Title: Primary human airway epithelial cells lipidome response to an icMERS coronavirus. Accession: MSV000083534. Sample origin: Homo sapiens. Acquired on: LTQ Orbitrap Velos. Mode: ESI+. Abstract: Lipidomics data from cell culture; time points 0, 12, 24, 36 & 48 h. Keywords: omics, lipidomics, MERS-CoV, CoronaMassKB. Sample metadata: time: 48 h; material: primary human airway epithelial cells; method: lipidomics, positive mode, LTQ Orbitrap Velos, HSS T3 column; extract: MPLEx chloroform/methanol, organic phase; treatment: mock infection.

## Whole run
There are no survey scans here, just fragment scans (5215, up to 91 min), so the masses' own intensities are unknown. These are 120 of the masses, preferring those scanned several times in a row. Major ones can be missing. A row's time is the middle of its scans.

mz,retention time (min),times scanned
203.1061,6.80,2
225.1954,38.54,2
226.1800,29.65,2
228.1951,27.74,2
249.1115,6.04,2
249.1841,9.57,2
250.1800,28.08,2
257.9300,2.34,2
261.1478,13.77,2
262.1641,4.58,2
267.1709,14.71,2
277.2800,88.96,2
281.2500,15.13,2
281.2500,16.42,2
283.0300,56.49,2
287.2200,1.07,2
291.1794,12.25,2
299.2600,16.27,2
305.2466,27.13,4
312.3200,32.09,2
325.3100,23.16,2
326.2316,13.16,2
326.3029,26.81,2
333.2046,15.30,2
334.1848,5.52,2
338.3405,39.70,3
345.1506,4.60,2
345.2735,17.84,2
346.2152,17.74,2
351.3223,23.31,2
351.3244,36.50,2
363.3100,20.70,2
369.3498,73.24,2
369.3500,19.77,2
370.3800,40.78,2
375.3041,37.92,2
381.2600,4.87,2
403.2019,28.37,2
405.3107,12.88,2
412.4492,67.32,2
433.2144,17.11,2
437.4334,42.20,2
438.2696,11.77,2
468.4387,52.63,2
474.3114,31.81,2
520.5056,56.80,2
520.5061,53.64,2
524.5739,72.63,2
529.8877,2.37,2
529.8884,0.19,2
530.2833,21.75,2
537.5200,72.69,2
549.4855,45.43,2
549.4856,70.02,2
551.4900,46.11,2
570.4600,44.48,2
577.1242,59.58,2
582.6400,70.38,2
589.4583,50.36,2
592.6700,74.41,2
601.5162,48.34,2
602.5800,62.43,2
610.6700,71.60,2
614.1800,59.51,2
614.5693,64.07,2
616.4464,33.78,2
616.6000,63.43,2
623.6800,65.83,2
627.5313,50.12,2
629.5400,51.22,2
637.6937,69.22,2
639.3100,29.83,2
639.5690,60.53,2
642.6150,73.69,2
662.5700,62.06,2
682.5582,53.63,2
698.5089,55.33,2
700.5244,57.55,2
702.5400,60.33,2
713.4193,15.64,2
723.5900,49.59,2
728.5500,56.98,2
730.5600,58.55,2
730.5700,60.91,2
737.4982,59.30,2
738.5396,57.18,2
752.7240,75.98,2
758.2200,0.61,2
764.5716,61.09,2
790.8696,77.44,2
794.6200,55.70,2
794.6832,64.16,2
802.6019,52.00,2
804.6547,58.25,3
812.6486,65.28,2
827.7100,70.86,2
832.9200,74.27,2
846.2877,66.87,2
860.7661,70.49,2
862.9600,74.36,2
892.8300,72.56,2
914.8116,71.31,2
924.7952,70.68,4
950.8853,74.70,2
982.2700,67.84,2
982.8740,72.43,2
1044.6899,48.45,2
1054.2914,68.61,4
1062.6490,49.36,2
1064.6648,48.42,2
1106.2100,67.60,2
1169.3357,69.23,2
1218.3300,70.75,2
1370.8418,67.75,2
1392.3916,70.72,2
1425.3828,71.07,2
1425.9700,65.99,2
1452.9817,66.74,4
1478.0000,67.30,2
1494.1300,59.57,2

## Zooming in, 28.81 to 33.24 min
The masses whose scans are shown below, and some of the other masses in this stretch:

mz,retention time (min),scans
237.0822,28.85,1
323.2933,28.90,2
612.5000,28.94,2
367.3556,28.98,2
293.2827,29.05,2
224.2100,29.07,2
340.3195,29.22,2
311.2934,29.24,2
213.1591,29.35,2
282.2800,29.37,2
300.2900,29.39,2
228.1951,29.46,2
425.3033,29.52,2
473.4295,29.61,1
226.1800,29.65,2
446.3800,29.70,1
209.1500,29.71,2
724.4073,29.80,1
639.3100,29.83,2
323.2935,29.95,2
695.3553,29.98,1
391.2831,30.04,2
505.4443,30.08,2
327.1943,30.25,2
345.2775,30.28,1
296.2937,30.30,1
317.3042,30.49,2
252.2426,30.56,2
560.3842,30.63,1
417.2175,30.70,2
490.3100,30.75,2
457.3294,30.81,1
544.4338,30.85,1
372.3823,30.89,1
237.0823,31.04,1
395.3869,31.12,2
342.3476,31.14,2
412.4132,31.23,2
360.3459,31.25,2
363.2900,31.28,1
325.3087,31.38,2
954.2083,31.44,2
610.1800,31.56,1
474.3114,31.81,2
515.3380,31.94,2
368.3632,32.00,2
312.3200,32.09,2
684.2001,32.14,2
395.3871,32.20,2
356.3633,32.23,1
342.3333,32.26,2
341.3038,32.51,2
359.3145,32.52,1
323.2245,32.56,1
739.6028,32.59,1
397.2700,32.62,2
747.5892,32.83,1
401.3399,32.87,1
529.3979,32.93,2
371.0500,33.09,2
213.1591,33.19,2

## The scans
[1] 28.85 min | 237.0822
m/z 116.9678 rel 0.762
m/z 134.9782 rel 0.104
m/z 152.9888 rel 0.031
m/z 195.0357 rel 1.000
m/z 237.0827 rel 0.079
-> Reads as inorganic or metal-containing ion.

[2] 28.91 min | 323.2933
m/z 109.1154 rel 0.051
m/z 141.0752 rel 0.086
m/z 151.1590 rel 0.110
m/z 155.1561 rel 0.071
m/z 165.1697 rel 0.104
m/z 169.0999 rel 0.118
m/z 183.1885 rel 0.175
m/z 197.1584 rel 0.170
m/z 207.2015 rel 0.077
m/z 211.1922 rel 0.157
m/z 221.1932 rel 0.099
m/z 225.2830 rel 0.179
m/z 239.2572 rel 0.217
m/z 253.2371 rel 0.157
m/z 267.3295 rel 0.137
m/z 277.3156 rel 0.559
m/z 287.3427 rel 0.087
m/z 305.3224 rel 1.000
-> Ion formula C21H39O2+; adduct and structure open. This scan alone may not settle the call. Some main peaks are unassigned, so the spectrum may be mixed.

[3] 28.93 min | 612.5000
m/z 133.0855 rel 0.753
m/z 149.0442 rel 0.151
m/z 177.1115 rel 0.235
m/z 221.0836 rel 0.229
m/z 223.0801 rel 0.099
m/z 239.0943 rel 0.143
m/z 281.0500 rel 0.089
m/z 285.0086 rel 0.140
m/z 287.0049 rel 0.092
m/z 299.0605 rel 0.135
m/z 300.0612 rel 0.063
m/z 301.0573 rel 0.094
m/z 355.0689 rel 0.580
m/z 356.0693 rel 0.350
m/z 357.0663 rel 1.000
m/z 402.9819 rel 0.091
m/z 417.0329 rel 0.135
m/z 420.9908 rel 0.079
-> C32H70NO9+; most likely C32H66O9 as [M+NH4]+. No structure assigned. Some main peaks are unassigned, so the spectrum may be mixed.

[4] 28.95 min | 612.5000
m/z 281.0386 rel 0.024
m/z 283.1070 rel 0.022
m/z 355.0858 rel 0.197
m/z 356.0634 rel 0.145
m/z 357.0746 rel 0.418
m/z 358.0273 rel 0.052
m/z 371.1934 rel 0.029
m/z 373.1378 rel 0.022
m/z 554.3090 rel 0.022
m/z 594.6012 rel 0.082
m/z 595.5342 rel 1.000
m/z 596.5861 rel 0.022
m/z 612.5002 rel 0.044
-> Ion formula C32H70NO9+; adduct and structure open. This scan alone may not settle the call. Some main peaks are unassigned, so the spectrum may be mixed.

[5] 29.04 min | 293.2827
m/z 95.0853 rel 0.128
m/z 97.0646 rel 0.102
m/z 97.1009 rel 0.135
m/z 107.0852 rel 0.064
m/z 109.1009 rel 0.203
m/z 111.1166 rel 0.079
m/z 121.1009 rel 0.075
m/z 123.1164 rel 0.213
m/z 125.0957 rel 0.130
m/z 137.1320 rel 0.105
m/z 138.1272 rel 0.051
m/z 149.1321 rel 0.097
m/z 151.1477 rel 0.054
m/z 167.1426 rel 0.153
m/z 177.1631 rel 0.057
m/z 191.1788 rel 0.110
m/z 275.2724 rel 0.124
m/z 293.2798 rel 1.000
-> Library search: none. No confident formula. Precursor loses H2O to 275.2724. By mass alone: 151.1477 C11H19+, 149.1321 C11H17+, 137.1320 C10H17+, 125.0957 C8H13O+, 123.1164 C9H15+, 121.1009 C9H13+, 111.1166 C8H15+, 109.1009 C8H13+, 107.0852 C8H11+, 97.1009 C7H13+, 97.0646 C6H9O+, 95.0853 C7H11+.

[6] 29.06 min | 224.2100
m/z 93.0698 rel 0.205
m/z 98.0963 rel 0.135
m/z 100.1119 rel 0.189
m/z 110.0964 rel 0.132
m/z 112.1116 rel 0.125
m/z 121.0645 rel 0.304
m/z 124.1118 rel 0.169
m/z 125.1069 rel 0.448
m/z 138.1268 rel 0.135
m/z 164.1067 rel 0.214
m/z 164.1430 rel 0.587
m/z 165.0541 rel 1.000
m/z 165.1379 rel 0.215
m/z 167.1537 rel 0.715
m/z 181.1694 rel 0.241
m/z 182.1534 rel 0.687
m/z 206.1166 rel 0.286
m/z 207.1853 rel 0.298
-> Ion formula probably C13H26N3+. The call may need more than this one scan.
Annotated peaks:
m/z 207.1853 C13H23N2+ (NH3 lost)
m/z 181.1694 C11H21N2+ (C2H5N lost)
m/z 167.1537 C10H19N2+ (C3H7N lost)
m/z 165.1379 C10H17N2+ (C3H9N lost)
m/z 164.1430 C11H18N+ (C2H8N2 lost)
m/z 138.1268 C9H16N+ (C4H10N2 lost)
m/z 125.1069 C7H13N2+ (C6H13N lost)
m/z 124.1118 C8H14N+ (C5H12N2 lost)
m/z 112.1116 C7H14N+ (C6H12N2 lost)
m/z 110.0964 C7H12N+ (C6H14N2 lost)
m/z 100.1119 C6H14N+ (C7H12N2 lost)
m/z 98.0963 C6H12N+ (C7H14N2 lost)
m/z 93.0698 C7H9+ (C6H17N3 lost)

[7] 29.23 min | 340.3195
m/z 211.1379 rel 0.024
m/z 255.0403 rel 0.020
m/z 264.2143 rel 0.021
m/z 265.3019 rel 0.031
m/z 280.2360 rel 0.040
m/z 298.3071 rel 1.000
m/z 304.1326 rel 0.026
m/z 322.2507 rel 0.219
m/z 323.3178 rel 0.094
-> Ion formula probably C21H42NO2+. Some main peaks are unassigned, so the spectrum may be mixed.

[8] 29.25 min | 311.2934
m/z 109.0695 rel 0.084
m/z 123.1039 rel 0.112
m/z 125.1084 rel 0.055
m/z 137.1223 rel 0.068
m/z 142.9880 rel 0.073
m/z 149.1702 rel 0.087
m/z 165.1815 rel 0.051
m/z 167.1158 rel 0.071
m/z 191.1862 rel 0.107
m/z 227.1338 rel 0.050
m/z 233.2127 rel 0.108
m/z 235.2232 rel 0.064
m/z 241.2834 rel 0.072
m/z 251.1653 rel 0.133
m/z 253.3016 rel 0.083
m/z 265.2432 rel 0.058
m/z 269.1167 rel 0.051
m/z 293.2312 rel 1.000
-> Ion formula probably C20H39O2+. Some main peaks are unassigned, so the spectrum may be mixed.

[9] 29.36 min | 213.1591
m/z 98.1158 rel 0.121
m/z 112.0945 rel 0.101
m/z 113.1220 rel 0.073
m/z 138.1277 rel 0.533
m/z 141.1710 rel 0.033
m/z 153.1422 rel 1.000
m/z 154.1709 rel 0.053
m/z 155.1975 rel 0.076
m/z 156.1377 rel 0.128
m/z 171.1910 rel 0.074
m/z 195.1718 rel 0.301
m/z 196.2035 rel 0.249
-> Ion formula probably C11H21N2O2+. Some main peaks are unassigned, so the spectrum may be mixed.

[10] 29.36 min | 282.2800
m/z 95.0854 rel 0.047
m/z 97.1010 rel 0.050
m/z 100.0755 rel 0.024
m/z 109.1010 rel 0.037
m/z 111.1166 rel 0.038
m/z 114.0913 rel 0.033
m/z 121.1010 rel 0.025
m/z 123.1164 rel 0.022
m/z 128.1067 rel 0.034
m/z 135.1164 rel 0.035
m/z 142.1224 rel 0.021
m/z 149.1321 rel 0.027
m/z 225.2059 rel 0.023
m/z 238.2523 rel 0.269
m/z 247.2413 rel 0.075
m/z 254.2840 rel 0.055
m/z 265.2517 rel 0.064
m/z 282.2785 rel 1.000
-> Tentatively the lipid FA 18:1 amide (C18H35NO, [M+H]+).
Annotated peaks:
m/z 282.2785 precursor
m/z 265.2517 C18H33O+ (NH3 lost)
m/z 254.2840 C17H36N+ (CO lost)
m/z 247.2413 C18H31+ (H2O + NH3 lost)
m/z 238.2523 C16H32N+ (C2H4O lost)
m/z 149.1321 C11H17+
m/z 142.1224 C8H16NO+ (C10H20 lost)
m/z 135.1164 C10H15+
m/z 128.1067 C7H14NO+ (C11H22 lost)
m/z 123.1164 C9H15+ (C9H21NO lost)
m/z 121.1010 C9H13+
m/z 114.0913 C6H12NO+ (C12H24 lost)
m/z 111.1166 C8H15+ (C10H21NO lost)
m/z 109.1010 C8H13+ (C10H23NO lost)
m/z 100.0755 C5H10NO+ (C13H26 lost)
m/z 97.1010 C7H13+ (C11H23NO lost)
m/z 95.0854 C7H11+ (C11H25NO lost)

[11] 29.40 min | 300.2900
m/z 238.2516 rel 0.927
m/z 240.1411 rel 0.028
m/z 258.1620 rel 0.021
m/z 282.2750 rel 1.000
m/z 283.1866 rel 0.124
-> Ion formula probably C18H38NO2+. This scan alone may not settle the call.

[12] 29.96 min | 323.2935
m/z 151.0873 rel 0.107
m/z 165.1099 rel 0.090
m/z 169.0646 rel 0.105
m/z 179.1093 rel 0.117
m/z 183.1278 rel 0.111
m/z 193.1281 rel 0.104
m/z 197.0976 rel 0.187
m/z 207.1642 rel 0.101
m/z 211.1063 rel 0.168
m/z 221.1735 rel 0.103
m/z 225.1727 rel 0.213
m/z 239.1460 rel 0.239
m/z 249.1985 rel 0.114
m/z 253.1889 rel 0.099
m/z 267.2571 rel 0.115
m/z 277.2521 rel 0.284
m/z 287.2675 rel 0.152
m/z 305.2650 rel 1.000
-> Ion formula C21H39O2+; adduct and structure open. This scan alone may not settle the call. Some main peaks are unassigned, so the spectrum may be mixed.

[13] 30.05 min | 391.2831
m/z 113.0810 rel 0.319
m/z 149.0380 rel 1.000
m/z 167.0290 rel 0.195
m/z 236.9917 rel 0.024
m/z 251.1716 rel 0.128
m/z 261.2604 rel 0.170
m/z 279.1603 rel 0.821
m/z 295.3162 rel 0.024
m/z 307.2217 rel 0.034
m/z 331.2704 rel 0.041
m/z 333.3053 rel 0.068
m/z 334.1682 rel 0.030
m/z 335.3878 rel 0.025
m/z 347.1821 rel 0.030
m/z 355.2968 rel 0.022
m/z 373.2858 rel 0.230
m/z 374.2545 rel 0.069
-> Ion formula probably C24H39O4+.

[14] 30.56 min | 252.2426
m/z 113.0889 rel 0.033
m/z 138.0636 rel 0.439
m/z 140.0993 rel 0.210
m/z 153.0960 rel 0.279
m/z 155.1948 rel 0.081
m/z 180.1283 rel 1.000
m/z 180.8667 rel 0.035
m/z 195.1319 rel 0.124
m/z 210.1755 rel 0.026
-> Ion formula C15H30N3+; adduct and structure open. This scan alone may not settle the call. Some main peaks are unassigned, so the spectrum may be mixed.

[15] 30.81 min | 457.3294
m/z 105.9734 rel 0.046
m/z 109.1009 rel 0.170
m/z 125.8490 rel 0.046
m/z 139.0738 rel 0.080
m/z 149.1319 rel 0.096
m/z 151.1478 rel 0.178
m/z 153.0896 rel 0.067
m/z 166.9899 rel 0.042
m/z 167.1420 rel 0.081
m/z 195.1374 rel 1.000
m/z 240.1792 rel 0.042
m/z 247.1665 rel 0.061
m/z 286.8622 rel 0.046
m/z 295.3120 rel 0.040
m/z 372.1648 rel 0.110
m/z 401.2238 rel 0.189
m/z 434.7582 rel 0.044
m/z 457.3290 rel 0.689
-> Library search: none. No confident formula. By mass alone: 151.1478 C11H19+, 149.1319 C11H17+, 109.1009 C8H13+.

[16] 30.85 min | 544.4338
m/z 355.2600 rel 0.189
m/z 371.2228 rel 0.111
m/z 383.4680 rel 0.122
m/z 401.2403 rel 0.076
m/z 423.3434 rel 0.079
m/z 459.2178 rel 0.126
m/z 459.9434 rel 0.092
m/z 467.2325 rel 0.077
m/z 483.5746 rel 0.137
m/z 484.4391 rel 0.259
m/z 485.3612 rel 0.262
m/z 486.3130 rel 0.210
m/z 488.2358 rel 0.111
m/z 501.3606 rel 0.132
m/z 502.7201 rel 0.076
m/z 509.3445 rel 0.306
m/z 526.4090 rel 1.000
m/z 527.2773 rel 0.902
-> Ion formula probably C34H58NO4+. Some main peaks are unassigned, so the spectrum may be mixed.

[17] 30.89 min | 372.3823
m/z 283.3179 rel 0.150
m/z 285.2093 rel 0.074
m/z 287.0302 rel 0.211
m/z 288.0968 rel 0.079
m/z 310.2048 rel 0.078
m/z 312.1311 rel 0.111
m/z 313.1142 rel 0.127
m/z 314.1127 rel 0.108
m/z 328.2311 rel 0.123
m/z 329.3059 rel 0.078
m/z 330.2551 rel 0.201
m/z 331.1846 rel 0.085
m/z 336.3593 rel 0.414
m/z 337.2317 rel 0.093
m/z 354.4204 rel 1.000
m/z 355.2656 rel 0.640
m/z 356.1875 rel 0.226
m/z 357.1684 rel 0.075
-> Ion formula C23H50NO2+; adduct and structure open. This scan alone may not settle the call.

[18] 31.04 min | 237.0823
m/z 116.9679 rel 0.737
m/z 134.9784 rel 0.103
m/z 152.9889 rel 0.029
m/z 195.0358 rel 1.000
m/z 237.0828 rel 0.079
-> Reads as inorganic or metal-containing ion.

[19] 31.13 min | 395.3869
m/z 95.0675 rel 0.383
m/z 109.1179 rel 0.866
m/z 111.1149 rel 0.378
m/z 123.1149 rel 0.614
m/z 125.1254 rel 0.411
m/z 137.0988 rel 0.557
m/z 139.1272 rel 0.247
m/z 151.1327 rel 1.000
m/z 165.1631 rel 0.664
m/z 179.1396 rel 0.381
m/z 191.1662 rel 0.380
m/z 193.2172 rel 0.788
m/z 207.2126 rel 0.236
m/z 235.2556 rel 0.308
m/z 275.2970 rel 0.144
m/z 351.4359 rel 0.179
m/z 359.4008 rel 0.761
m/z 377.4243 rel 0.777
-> Ion formula C26H51O2+; adduct and structure open. This scan alone may not settle the call. Some main peaks are unassigned, so the spectrum may be mixed.

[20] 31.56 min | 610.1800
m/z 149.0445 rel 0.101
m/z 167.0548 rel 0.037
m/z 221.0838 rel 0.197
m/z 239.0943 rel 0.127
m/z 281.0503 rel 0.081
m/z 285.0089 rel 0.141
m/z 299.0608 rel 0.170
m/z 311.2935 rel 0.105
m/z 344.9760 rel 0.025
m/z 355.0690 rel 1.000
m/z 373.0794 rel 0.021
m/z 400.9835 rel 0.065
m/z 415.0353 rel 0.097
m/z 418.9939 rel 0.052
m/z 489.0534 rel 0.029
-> Reads as siloxane background ion.

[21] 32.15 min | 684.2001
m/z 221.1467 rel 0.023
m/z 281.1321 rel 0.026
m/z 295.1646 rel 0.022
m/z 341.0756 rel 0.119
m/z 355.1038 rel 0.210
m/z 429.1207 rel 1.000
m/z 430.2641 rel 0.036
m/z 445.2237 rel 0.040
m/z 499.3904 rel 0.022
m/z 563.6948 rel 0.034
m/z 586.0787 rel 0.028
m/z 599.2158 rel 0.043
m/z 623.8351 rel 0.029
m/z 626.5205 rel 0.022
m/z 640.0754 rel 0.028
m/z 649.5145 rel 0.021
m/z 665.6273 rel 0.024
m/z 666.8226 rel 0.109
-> Reads as siloxane background ion. This scan alone may not settle the call.

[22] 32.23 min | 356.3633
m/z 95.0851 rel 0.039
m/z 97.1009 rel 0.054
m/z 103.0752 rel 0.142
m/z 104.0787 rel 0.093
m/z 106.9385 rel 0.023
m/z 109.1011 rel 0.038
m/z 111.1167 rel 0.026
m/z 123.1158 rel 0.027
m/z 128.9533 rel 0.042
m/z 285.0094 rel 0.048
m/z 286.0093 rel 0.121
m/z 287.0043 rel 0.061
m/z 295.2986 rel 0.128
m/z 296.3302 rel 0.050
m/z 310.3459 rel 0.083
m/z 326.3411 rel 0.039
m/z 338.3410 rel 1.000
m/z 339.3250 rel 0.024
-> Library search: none. No confident formula. By mass alone: 103.0752 C5H11O2+, 97.1009 C7H13+.

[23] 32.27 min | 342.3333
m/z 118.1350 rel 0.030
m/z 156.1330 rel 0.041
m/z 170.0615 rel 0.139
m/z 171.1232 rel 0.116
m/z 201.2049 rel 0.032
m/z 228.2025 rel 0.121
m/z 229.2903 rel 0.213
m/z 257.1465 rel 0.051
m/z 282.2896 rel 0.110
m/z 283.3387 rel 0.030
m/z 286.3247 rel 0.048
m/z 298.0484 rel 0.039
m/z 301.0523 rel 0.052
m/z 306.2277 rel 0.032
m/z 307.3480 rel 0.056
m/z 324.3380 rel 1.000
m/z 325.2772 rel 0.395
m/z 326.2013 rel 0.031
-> Ion formula probably C21H44NO2+. This scan alone may not settle the call. Some main peaks are unassigned, so the spectrum may be mixed.

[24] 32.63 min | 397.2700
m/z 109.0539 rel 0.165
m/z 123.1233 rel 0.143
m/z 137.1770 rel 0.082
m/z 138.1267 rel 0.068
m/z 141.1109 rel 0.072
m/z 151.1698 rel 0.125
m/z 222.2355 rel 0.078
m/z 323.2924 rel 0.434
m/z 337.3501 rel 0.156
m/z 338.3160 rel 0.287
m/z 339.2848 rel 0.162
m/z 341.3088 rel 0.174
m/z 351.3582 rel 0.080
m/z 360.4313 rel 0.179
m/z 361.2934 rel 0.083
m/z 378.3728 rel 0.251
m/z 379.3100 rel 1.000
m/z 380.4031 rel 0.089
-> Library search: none. No confident formula. By mass alone: 138.1267 C9H16N+.

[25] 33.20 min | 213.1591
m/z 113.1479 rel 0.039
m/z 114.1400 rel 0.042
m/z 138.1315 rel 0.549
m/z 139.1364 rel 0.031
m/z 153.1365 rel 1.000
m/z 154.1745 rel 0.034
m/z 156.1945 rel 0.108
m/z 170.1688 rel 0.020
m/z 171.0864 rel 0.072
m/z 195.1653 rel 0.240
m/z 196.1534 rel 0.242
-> Ion formula C11H21N2O2+; adduct and structure open. This scan alone may not settle the call. Some main peaks are unassigned, so the spectrum may be mixed.

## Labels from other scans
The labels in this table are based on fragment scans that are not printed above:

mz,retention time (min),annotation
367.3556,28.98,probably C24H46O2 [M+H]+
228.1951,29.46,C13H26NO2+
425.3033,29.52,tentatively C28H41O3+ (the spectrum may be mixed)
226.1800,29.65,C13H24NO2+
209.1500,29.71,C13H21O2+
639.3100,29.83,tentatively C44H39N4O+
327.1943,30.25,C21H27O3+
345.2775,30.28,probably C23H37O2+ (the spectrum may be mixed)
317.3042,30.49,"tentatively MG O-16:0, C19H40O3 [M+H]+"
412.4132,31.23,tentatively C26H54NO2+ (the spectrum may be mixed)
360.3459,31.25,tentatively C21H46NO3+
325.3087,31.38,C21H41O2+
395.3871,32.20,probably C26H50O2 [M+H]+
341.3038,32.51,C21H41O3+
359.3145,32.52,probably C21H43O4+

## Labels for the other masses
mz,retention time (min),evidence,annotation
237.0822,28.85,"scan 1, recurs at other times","probably an inorganic or metal-containing ion (perhaps background, or a peak's tail)"
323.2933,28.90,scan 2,probably C21H39O2+ (the spectrum may be mixed)
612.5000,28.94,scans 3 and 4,probably C32H66O9 [M+NH4]+ (the spectrum may be mixed)
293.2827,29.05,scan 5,no label
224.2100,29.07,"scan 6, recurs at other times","tentatively C13H26N3+ (perhaps background, or a peak's tail)"
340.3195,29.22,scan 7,tentatively C21H42NO2+ (the spectrum may be mixed)
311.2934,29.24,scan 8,tentatively C20H39O2+ (the spectrum may be mixed)
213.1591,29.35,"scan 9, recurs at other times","tentatively C11H21N2O2+ (the spectrum may be mixed) (perhaps background, or a peak's tail)"
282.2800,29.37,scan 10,"tentatively FA 18:1 amide, C18H35NO [M+H]+, usually a lab contaminant"
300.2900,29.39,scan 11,tentatively C18H38NO2+
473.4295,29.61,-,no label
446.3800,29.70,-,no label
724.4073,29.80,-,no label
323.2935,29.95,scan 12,probably C21H39O2+ (the spectrum may be mixed)
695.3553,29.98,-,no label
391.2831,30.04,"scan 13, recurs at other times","tentatively C24H39O4+ (perhaps background, or a peak's tail)"
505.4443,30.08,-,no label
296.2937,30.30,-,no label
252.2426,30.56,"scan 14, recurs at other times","probably C15H30N3+ (the spectrum may be mixed) (perhaps background, or a peak's tail)"
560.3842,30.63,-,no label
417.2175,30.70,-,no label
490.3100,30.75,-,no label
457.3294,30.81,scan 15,no label
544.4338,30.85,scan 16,tentatively C34H58NO4+ (the spectrum may be mixed)
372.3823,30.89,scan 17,probably C23H50NO2+
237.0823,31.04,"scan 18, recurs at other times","probably an inorganic or metal-containing ion (perhaps background, or a peak's tail)"
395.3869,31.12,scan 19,probably C26H51O2+ (the spectrum may be mixed)
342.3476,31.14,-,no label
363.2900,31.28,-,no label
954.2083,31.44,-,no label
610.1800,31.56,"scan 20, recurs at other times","probably a siloxane background ion (perhaps background, or a peak's tail)"
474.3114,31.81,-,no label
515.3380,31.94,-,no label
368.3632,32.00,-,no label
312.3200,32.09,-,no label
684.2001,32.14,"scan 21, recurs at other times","probably a siloxane background ion (perhaps background, or a peak's tail)"
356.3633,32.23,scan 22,no label
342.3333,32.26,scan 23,tentatively C21H44NO2+ (the spectrum may be mixed)
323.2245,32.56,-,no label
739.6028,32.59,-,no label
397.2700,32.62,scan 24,no label
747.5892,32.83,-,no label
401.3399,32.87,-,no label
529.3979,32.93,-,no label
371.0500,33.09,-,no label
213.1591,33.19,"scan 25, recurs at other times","probably C11H21N2O2+ (the spectrum may be mixed) (perhaps background, or a peak's tail)"